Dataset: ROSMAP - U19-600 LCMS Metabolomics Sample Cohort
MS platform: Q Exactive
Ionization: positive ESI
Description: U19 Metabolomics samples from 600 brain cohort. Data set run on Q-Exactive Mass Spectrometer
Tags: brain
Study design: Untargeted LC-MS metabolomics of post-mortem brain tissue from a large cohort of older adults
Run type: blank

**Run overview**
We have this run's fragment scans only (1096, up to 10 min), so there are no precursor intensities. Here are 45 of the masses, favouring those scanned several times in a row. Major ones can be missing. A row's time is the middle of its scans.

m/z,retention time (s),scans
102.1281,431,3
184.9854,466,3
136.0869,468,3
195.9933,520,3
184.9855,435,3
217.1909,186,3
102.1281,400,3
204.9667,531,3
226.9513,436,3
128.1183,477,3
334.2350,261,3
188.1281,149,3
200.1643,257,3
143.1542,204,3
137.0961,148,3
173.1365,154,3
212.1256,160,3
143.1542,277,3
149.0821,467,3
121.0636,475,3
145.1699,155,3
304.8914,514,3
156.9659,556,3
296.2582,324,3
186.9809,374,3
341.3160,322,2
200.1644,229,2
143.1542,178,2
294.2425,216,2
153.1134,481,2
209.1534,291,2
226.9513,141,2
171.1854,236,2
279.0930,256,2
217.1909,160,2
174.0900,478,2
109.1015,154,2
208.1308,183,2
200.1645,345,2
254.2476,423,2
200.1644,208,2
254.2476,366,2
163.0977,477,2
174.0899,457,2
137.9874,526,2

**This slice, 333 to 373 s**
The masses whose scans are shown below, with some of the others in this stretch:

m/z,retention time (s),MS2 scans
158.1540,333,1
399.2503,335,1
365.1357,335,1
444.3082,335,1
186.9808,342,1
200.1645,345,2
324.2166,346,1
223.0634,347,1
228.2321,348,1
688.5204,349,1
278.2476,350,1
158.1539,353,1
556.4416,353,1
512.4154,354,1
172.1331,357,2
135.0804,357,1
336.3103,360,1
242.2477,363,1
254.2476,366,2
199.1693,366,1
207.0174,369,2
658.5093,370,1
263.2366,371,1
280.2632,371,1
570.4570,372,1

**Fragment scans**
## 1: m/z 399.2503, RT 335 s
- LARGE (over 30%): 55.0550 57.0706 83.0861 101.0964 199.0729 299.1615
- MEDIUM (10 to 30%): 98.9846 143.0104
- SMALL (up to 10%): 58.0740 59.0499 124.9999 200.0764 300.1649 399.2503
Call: C18H39O7P, seen as [M+H]+; assigned to Tri(butoxyethyl)phosphate, CCCCOCCOP(=O)(OCCOCCCC)OCCOCCCC.
Ranked candidates for C18H39O7P [M+H]+:
  Tri(butoxyethyl)phosphate, CCCCOCCOP(=O)(OCCOCCCC)OCCOCCCC 0.97
  something else 0.03
Peak formulas, by exact mass:
  399.2503: precursor
  199.0729: C6H16O5P+
  143.0104: C2H8O5P+
  124.9999: C2H6O4P+
  101.0964: C6H13O+ (piece *CCOCCCC)
  98.9846: H4O4P+
  83.0861: C6H11+
  59.0499: C3H7O+
  57.0706: C4H9+ (piece *CCCC)
  55.0550: C4H7+

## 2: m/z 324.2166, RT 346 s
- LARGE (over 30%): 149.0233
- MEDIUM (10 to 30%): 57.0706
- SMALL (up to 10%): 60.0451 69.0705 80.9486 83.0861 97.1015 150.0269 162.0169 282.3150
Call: Likely formula C18H26O4 ([M+NH4]+, ion C18H30NO4+).
Peak formulas, by exact mass:
  149.0233: C8H5O3+
  97.1015: C7H13+
  83.0861: C6H11+
  69.0705: C5H9+
  57.0706: C4H9+

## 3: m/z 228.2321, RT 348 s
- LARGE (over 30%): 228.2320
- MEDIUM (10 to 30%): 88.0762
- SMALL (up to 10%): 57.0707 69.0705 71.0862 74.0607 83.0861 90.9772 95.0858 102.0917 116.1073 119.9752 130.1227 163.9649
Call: Tetradecanamide, CCCCCCCCCCCCCC(N)=O or a close isomer (C14H29NO, [M+H]+).
Peak formulas, by exact mass:
  228.2320: precursor
  130.1227: C7H16NO+ (loss of C7H14)
  116.1073: C6H14NO+
  102.0917: C5H12NO+
  95.0858: C7H11+
  88.0762: C4H10NO+
  83.0861: C6H11+
  74.0607: C3H8NO+
  71.0862: C5H11+
  69.0705: C5H9+
  57.0707: C4H9+

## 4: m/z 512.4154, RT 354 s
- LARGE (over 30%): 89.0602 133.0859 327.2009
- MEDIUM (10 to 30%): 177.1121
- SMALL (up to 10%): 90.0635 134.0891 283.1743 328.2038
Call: Likely formula C26H54O8 ([M+NH4]+, ion C26H58NO8+).
Peak formulas, by exact mass:
  177.1121: C8H17O4+
  133.0859: C6H13O3+
  89.0602: C4H9O2+

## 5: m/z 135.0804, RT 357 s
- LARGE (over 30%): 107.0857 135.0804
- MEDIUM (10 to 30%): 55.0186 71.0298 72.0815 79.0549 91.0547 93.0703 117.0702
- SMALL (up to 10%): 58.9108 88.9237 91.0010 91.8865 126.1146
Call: Ion formula C9H11O+; adduct and structure open.
Peak formulas, by exact mass:
  135.0804: precursor
  117.0702: C9H9+ (loss of H2O)
  107.0857: C8H11+ (loss of CO)
  93.0703: C7H9+ (loss of C2H2O)
  91.0547: C7H7+ (loss of C2H4O)
  79.0549: C6H7+ (loss of C3H4O)
  55.0186: C3H3O+ (loss of C6H8)

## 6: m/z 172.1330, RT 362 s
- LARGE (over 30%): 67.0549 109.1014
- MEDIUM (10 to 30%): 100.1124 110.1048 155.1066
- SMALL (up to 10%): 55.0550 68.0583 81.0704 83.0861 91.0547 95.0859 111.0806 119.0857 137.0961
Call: Level 3: related to FA 9:2, with +H3N (+17.0265 Da). Ion formula C9H18NO2+. The formula is firmer than the structure.
Peak formulas, by exact mass:
  155.1066: C9H15O2+ (loss of NH3)
  137.0961: C9H13O+ (loss of H2O + NH3)
  119.0857: C9H11+ (loss of 2 H2O + NH3)
  111.0806: C7H11O+ (loss of C2H7NO)
  109.1014: C8H13+ (loss of CH5NO2)
  100.1124: C6H14N+ (loss of C3H4O2)
  95.0859: C7H11+ (loss of C2H7NO2)
  91.0547: C7H7+
  83.0861: C6H11+ (loss of C3H7NO2)
  81.0704: C6H9+ (loss of C3H9NO2)
  67.0549: C5H7+
  55.0550: C4H7+

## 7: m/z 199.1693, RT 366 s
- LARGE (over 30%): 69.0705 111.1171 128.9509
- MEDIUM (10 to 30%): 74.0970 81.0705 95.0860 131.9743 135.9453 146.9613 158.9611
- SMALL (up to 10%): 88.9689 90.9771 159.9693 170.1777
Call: Likely formula C12H22O2 ([M+H]+, ion C12H23O2+).
Peak formulas, by exact mass:
  111.1171: C8H15+ (loss of C4H8O2)
  95.0860: C7H11+
  81.0705: C6H9+
  69.0705: C5H9+

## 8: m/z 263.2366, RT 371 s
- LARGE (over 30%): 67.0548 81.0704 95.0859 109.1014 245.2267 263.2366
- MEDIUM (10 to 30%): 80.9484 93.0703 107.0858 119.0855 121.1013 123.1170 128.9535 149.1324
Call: Ion formula C18H31O+; adduct and structure open.
Peak formulas, by exact mass:
  263.2366: precursor
  245.2267: C18H29+ (loss of H2O)
  149.1324: C11H17+
  123.1170: C9H15+
  121.1013: C9H13+
  119.0855: C9H11+
  109.1014: C8H13+
  107.0858: C8H11+
  95.0859: C7H11+
  93.0703: C7H9+
  81.0704: C6H9+
  67.0548: C5H7+

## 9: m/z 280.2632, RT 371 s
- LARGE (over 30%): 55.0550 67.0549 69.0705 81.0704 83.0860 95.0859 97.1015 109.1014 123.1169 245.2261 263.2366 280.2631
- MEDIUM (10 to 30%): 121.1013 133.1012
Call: A weak lead: FA 18:2 amide, C18H33NO, [M+H]+.
Peak formulas, by exact mass:
  280.2631: precursor
  263.2366: C18H31O+ (loss of NH3)
  245.2261: C18H29+ (loss of H2O + NH3)
  133.1012: C10H13+
  123.1169: C9H15+
  121.1013: C9H13+
  109.1014: C8H13+
  97.1015: C7H13+
  95.0859: C7H11+
  83.0860: C6H11+
  81.0704: C6H9+
  69.0705: C5H9+
  67.0549: C5H7+
  55.0550: C4H7+

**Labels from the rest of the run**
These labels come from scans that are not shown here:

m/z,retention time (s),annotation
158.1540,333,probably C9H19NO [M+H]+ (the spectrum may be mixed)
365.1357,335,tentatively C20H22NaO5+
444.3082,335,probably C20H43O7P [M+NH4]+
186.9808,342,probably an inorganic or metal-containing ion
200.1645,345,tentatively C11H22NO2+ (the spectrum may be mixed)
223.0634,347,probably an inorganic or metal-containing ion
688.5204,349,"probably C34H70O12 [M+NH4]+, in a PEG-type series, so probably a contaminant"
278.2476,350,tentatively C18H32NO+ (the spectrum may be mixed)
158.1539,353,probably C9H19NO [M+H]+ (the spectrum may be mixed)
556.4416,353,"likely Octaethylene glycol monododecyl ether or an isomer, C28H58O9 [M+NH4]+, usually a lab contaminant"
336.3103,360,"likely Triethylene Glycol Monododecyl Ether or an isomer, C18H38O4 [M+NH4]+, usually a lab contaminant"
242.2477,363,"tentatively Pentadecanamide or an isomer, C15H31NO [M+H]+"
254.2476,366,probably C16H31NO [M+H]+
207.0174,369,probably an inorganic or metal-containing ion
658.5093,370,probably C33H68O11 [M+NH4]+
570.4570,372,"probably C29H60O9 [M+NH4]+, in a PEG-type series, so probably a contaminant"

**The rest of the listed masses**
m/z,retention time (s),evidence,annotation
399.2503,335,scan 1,"Tri(butoxyethyl)phosphate, C18H39O7P [M+H]+, usually a lab contaminant"
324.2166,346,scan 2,probably C18H26O4 [M+NH4]+
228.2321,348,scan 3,"Tetradecanamide or an isomer, C14H29NO [M+H]+, usually a lab contaminant"
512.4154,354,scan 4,"probably C26H54O8 [M+NH4]+, in a PEG-type series, so probably a contaminant"
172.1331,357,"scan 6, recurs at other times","C9H18NO2+ (perhaps background, or a peak's tail)"
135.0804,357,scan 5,C9H11O+
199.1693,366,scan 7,probably C12H22O2 [M+H]+
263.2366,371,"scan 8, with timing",probably [M+H-NH3]+ of the molecule that gives 280.2632 (tentatively FA 18:2 amide)
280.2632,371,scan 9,"tentatively FA 18:2 amide, C18H33NO [M+H]+"

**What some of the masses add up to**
- At 371 s, 2 masses probably come from one molecule, tentatively FA 18:2 amide (C18H33NO): 280.2632 [M+H]+ and 263.2366 [M+H-NH3]+.